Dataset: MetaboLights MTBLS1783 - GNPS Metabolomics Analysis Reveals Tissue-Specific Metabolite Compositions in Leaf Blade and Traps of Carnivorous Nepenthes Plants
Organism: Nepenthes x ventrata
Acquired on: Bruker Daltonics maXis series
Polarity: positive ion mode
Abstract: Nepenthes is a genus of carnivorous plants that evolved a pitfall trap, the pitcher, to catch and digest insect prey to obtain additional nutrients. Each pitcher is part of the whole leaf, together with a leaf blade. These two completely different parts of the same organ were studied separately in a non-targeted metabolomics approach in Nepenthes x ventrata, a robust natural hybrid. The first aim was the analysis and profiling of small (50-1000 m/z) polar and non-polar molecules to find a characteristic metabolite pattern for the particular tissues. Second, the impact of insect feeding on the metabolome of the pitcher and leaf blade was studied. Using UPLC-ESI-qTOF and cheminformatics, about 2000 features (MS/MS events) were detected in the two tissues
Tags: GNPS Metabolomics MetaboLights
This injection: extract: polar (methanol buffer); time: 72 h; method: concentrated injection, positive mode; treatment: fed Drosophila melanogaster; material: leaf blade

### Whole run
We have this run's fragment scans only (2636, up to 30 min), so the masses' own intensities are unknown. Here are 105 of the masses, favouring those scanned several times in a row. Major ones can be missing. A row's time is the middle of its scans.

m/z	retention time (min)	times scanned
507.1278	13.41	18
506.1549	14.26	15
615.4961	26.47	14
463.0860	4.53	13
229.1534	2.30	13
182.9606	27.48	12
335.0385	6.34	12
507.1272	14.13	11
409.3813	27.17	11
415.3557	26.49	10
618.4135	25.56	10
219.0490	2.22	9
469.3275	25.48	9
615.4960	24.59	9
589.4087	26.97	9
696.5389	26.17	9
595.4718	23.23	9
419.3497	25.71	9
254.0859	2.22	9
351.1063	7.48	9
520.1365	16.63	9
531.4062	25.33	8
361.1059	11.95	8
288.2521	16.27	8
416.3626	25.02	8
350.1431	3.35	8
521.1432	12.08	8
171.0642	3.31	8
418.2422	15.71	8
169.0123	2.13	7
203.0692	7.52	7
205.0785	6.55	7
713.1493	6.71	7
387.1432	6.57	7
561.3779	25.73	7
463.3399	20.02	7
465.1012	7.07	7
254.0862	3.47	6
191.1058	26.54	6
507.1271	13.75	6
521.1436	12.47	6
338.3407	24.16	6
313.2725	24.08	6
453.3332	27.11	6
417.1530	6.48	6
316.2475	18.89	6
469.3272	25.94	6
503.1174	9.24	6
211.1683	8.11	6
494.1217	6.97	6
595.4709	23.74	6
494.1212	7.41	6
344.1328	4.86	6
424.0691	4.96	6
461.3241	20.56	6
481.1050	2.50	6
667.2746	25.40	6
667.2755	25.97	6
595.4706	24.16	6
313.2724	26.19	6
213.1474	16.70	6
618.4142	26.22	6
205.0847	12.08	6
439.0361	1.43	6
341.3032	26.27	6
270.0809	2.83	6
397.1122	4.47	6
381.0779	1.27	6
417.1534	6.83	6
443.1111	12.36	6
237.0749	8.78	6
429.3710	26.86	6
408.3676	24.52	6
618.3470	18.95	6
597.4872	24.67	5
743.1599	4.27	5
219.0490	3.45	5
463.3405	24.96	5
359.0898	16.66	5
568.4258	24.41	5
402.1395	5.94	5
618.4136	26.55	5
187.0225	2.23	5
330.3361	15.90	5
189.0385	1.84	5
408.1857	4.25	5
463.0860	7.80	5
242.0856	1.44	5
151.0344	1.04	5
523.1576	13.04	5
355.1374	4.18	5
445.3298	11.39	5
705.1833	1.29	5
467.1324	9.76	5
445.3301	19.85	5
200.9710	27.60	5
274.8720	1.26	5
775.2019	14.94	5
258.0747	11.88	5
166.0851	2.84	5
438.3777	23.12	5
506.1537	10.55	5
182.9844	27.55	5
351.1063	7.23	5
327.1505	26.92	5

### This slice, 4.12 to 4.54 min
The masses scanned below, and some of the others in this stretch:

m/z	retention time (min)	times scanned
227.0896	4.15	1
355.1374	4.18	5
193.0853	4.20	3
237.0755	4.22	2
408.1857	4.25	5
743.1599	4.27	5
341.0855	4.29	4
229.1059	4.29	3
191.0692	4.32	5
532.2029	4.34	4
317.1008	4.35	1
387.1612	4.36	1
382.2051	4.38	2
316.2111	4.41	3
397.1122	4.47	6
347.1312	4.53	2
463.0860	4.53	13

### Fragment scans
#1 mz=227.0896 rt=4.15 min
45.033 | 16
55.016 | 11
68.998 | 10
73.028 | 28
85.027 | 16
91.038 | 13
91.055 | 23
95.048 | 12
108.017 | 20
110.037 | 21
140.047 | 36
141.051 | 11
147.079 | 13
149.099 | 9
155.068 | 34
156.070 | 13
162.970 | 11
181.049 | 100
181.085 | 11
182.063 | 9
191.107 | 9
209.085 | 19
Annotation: [M+H]+ of C11H14O5; best candidate, uncertain: COc1cc(C(=O)CCO)cc(OC)c1O. A better scan would help confirm this.
Ranked candidates for C11H14O5 [M+H]+:
- COc1cc(C(=O)CCO)cc(OC)c1O, p=0.61
- not listed, p=0.39
Assigned peaks:
- 181.085 = C10H13O3+ (CH2O2 lost)
- 181.049 = C9H9O4+ (C2H6O lost)
- 140.047 = C7H8O3+•
- 110.037 = C6H6O2+•
- 95.048 = C6H7O+
- 91.038 = C3H7O3+
- 73.028 = C3H5O2+
- 45.033 = C2H5O+

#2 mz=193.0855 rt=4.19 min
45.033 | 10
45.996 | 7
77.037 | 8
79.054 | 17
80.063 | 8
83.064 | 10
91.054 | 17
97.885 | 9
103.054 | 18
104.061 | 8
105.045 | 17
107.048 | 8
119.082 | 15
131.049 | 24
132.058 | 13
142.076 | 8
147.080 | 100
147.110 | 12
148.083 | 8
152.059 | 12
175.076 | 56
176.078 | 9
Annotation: Ion formula C11H13O3+; adduct and structure open. A better scan would help confirm this.
Assigned peaks:
- 147.080 = C10H11O+ (CH2O2 lost)
- 132.058 = C9H8O+•
- 131.049 = C9H7O+ (C2H6O2 lost)
- 107.048 = C7H7O+ (C4H6O2 lost)
- 103.054 = C8H7+ (C3H6O3 lost)
- 91.054 = C7H7+
- 79.054 = C6H7+
- 45.033 = C2H5O+

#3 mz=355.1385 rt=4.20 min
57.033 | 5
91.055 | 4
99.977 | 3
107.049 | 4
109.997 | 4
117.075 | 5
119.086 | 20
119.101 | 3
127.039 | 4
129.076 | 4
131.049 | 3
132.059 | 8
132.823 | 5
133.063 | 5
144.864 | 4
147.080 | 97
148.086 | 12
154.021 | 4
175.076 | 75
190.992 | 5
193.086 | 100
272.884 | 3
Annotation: Likely formula C17H22O8 ([M+H]+, ion C17H23O8+).
Ranked candidates for C17H22O8 [M+H]+:
- CC1CC(=O)c2c(O)cccc2C1OC1OC(CO)C(O)C(O)C1O, p=0.10
- Cc1ccc(OC2OC(CO)C(O)C(O)C2O)c2c1CC(C)OC2=O (in silico), p=0.03
- not listed, p=0.87
Assigned peaks:
- 193.086 = C11H13O3+
- 175.076 = C11H11O2+
- 147.080 = C10H11O+
- 119.086 = C9H11+
- 91.055 = C7H7+
- 57.033 = C3H5O+

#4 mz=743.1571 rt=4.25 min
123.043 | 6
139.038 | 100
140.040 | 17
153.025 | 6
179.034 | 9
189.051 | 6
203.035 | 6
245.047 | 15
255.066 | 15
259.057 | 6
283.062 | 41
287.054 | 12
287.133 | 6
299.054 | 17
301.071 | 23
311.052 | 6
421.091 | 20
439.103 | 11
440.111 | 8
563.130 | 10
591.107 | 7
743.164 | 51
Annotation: Ion formula probably C35H35O16S+. A better scan would help confirm this.
Assigned peaks:
- 743.164 = precursor
- 591.107 = C34H23O8S+
- 439.103 = C20H23O9S+
- 421.091 = C23H17O8+
- 311.052 = C21H11OS+
- 299.054 = C16H11O6+
- 287.054 = C15H11O6+
- 283.062 = C13H15O5S+
- 259.057 = C18H11S+
- 245.047 = C10H13O5S+
- 179.034 = C9H7O4+
- 139.038 = C7H7O3+
- 123.043 = C7H7O2+

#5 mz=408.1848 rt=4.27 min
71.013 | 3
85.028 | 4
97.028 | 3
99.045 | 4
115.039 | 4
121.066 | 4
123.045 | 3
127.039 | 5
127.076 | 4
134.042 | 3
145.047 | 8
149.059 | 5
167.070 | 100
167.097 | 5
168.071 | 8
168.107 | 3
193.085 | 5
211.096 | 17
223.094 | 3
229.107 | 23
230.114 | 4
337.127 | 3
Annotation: [M+NH4]+ of C17H26O10; a weak lead is COc1cc(CC(O)CO)cc(OC)c1OC1OC(CO)C(O)C(O)C1O or something close to it.
Assigned peaks:
- 229.107 = C11H17O5+
- 211.096 = C11H15O4+
- 193.085 = C11H13O3+
- 167.070 = C9H11O3+
- 149.059 = C9H9O2+
- 127.039 = C6H7O3+

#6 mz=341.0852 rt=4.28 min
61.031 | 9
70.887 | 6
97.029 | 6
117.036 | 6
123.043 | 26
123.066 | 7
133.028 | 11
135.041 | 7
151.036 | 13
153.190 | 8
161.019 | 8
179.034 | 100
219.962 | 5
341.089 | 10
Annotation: Ion formula C15H17O9+; adduct and structure open. A better scan would help confirm this.
Ranked candidates for C15H16O9 [M+H]+:
- Esculin, O=c1ccc2cc(OC3OC(CO)C(O)C(O)C3O)c(O)cc2o1, p=0.14
- O=c1ccc2c(O)cc(OC3OC(CO)C(O)C(O)C3O)cc2o1, p=0.08
- Daphnin, O=c1ccc2ccc(OC3OC(CO)C(O)C(O)C3O)c(O)c2o1, p=0.07
- not listed, p=0.71
Assigned peaks:
- 341.089 = precursor
- 179.034 = C9H7O4+
- 133.028 = C8H5O2+
- 123.043 = C7H7O2+
- 97.029 = C5H5O2+

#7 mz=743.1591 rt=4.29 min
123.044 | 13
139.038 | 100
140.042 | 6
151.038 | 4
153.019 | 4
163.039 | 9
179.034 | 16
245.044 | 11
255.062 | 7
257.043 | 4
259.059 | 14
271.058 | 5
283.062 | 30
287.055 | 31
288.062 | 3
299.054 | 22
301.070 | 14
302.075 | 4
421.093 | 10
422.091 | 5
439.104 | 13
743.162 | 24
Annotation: Ion formula probably C35H35O16S+. A better scan would help confirm this.
Assigned peaks:
- 743.162 = precursor
- 439.104 = C20H23O9S+
- 421.093 = C20H21O8S+
- 301.070 = C16H13O6+
- 299.054 = C16H11O6+
- 287.055 = C15H11O6+
- 283.062 = C13H15O5S+
- 259.059 = C14H11O5+
- 245.044 = C13H9O5+
- 179.034 = C9H7O4+
- 163.039 = C9H7O3+
- 153.019 = C7H5O4+
- 151.038 = C8H7O3+
- 139.038 = C7H7O3+
- 123.044 = C7H7O2+

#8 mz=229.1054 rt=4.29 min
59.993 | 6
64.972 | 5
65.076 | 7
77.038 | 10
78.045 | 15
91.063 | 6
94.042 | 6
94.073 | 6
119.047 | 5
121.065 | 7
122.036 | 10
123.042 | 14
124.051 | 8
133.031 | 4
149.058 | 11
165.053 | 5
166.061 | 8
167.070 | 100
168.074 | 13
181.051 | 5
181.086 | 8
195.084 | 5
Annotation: Likely formula C11H16O5 ([M+H]+, ion C11H17O5+). A better scan would help confirm this.
Ranked candidates for C11H16O5 [M+H]+:
- 3-(4-hydroxy-3,5-dimethoxyphenyl)propane-1,2-diol, COc1cc(CC(O)CO)cc(OC)c1O, p=0.44
- not listed, p=0.56
Assigned peaks:
- 181.086 = C10H13O3+ (CH4O2 lost)
- 167.070 = C9H11O3+ (C2H6O2 lost)
- 149.058 = C9H9O2+
- 122.036 = C7H6O2+•
- 121.065 = C8H9O+
- 78.045 = C6H6+•
- 77.038 = C6H5+

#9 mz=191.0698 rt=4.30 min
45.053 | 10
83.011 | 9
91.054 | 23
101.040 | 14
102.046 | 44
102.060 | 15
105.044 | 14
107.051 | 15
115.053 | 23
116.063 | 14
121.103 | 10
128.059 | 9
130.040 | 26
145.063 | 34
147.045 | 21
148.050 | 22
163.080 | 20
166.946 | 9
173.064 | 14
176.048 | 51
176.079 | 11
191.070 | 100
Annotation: Ion formula C11H11O3+; adduct and structure open. A better scan would help confirm this.

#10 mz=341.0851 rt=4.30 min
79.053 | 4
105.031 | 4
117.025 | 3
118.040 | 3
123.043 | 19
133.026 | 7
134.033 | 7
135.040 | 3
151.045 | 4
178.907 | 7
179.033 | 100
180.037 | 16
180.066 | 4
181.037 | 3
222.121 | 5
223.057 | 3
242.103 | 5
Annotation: Ion formula C15H17O9+; adduct and structure open. A better scan would help confirm this.
Ranked candidates for C15H16O9 [M+H]+:
- Esculin, O=c1ccc2cc(OC3OC(CO)C(O)C(O)C3O)c(O)cc2o1, p=0.14
- O=c1ccc2c(O)cc(OC3OC(CO)C(O)C(O)C3O)cc2o1, p=0.08
- Daphnin, O=c1ccc2ccc(OC3OC(CO)C(O)C(O)C3O)c(O)c2o1, p=0.07
- not listed, p=0.71
Assigned peaks:
- 179.033 = C9H7O4+
- 123.043 = C7H7O2+

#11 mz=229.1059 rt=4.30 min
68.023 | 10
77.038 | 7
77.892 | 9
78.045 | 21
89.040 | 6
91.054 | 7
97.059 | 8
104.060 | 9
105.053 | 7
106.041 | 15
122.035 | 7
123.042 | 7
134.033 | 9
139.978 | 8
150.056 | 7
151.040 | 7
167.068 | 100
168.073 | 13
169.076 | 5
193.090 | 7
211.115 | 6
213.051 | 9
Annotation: Ion formula C11H17O5+; adduct and structure open. A better scan would help confirm this. Much of the strong signal is not assigned to this ion.

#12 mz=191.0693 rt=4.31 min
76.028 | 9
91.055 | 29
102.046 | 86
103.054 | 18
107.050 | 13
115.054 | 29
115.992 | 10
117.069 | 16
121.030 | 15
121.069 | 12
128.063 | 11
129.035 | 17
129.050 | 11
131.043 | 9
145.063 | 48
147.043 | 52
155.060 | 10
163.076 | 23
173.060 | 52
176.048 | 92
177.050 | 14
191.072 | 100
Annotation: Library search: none. Formula: undetermined. Mass differences fit CH2O2 to 145.063, C2H2O3 to 117.069. By mass alone: 117.069 C9H9+, 115.054 C9H7+, 103.054 C8H7+.

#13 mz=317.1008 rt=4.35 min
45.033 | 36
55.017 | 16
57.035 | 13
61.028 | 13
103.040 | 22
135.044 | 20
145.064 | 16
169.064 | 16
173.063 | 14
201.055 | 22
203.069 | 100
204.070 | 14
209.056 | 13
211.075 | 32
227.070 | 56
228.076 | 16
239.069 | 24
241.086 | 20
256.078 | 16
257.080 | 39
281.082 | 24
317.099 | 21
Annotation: Likely formula C17H16O6 ([M+H]+, ion C17H17O6+).
Assigned peaks:
- 317.099 = precursor
- 257.080 = C15H13O4+ (C2H4O2 lost)
- 241.086 = C15H13O3+ (C2H4O3 lost)
- 239.069 = C15H11O3+ (C2H6O3 lost)
- 227.070 = C14H11O3+ (C3H6O3 lost)
- 211.075 = C14H11O2+
- 203.069 = C12H11O3+
- 169.064 = C12H9O+
- 145.064 = C10H9O+
- 135.044 = C8H7O2+
- 61.028 = C2H5O2+
- 55.017 = C3H3O+
- 45.033 = C2H5O+

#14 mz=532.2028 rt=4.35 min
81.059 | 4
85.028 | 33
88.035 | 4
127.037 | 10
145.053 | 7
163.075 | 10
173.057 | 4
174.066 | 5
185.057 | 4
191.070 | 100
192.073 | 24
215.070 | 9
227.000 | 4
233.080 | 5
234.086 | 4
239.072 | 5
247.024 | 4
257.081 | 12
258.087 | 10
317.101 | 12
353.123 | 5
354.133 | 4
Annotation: Likely formula C23H30O13 ([M+NH4]+, ion C23H34NO13+).
Assigned peaks:
- 353.123 = C17H21O8+
- 257.081 = C15H13O4+
- 247.024 = C12H7O6+
- 233.080 = C13H13O4+
- 215.070 = C13H11O3+
- 191.070 = C11H11O3+
- 163.075 = C10H11O2+
- 85.028 = C4H5O2+

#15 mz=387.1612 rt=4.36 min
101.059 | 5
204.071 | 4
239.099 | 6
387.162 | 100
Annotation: Ion formula probably C16H28NaO9+. Another ion of the same compound would help confirm this.

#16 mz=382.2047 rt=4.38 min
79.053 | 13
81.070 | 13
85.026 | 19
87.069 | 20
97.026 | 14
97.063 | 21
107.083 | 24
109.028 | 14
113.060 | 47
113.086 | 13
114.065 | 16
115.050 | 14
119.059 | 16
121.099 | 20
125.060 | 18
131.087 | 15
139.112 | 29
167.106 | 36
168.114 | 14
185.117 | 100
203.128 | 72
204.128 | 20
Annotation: Likely formula C16H28O9 ([M+NH4]+, ion C16H32NO9+). A better scan would help confirm this.
Assigned peaks:
- 203.128 = C10H19O4+
- 185.117 = C10H17O3+
- 167.106 = C10H15O2+
- 139.112 = C9H15O+
- 125.060 = C7H9O2+
- 113.060 = C6H9O2+
- 109.028 = C6H5O2+
- 81.070 = C6H9+

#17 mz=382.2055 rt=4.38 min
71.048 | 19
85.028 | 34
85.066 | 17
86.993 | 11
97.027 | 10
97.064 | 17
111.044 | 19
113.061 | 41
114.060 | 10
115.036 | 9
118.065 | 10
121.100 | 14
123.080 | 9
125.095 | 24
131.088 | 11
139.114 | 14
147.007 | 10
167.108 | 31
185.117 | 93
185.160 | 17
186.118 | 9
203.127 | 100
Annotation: Likely formula C16H28O9 ([M+NH4]+, ion C16H32NO9+). A better scan would help confirm this.
Assigned peaks:
- 203.127 = C10H19O4+
- 185.117 = C10H17O3+
- 123.080 = C8H11O+
- 111.044 = C6H7O2+
- 97.064 = C6H9O+
- 85.028 = C4H5O2+
- 71.048 = C4H7O+

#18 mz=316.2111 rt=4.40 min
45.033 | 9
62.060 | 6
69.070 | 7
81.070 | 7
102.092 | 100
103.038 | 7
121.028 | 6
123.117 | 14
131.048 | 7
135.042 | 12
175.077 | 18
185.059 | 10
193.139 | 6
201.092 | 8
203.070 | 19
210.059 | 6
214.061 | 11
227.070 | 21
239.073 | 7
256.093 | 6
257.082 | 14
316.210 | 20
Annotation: Ion formula probably C16H30NO5+. A better scan would help confirm this.
Assigned peaks:
- 316.210 = precursor
- 131.048 = C9H7O+
- 123.117 = C9H15+
- 121.028 = C7H5O2+
- 103.038 = C4H7O3+
- 102.092 = C5H12NO+
- 81.070 = C6H9+
- 69.070 = C5H9+
- 62.060 = C2H8NO+
- 45.033 = C2H5O+

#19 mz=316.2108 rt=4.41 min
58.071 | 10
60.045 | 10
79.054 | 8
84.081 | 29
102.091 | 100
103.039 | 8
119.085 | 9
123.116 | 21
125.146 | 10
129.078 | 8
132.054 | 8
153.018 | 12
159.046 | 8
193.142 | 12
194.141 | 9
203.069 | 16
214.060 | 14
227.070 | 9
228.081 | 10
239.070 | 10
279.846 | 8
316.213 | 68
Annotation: Ion formula probably C16H30NO5+.
Assigned peaks:
- 316.213 = precursor
- 153.018 = C7H5O4+
- 123.116 = C9H15+
- 119.085 = C9H11+
- 103.039 = C4H7O3+
- 102.091 = C5H12NO+
- 84.081 = C5H10N+
- 79.054 = C6H7+
- 60.045 = C2H6NO+

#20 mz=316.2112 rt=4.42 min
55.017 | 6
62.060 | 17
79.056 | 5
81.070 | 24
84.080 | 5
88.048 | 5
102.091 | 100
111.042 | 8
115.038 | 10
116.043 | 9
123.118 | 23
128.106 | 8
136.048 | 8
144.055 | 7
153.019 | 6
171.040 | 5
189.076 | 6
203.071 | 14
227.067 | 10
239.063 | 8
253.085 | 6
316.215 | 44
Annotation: Likely formula C16H29NO5 ([M+H]+, ion C16H30NO5+). A better scan would help confirm this.
Ranked candidates for C16H29NO5 [M+H]+:
- COC(=O)CCC(=O)OCCN1C(C)(C)CC(O)CC1(C)C, p=0.24
- not listed, p=0.76
Assigned peaks:
- 153.019 = C7H5O4+
- 128.106 = C7H14NO+
- 115.038 = C5H7O3+
- 102.091 = C5H12NO+
- 84.080 = C5H10N+
- 81.070 = C6H9+
- 62.060 = C2H8NO+
- 55.017 = C3H3O+

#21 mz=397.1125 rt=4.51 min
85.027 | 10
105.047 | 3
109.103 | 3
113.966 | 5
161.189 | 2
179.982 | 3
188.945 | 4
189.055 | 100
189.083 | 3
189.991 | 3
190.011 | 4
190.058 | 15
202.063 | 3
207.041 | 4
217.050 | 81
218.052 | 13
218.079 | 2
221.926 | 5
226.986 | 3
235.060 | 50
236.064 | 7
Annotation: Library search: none. Formula: undetermined. Mass differences fit C6H10O5 to 235.060, C6H12O6 to 217.050.

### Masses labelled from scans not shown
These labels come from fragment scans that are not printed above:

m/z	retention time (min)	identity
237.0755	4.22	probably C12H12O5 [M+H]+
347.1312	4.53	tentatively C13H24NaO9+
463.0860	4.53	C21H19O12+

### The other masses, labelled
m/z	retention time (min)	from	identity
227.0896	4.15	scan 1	tentatively COc1cc(C(=O)CCO)cc(OC)c1O, C11H14O5 [M+H]+
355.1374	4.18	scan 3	probably C17H22O8 [M+H]+
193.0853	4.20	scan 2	probably C11H13O3+
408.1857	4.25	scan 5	tentatively COc1cc(CC(O)CO)cc(OC)c1OC1OC(CO)C(O)C(O)C1O or an isomer, C17H26O10 [M+NH4]+
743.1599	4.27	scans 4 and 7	tentatively C35H35O16S+
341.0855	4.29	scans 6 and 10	probably C15H17O9+
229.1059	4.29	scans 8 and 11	probably C11H16O5 [M+H]+
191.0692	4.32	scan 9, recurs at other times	probably C11H11O3+ (perhaps background, or a peak's tail)
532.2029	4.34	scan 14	probably C23H30O13 [M+NH4]+
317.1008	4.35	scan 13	probably C17H16O6 [M+H]+
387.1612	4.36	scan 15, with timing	probably [M+Na]+ of the molecule that gives 382.2051 (C16H28O9)
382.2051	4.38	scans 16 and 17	probably C16H28O9 [M+NH4]+
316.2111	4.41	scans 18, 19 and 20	probably C16H29NO5 [M+H]+
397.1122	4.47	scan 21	not assigned

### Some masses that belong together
- At 4.38 min, 2 masses probably come from one molecule, C16H28O9: 382.2051 [M+NH4]+ and 387.1612 [M+Na]+.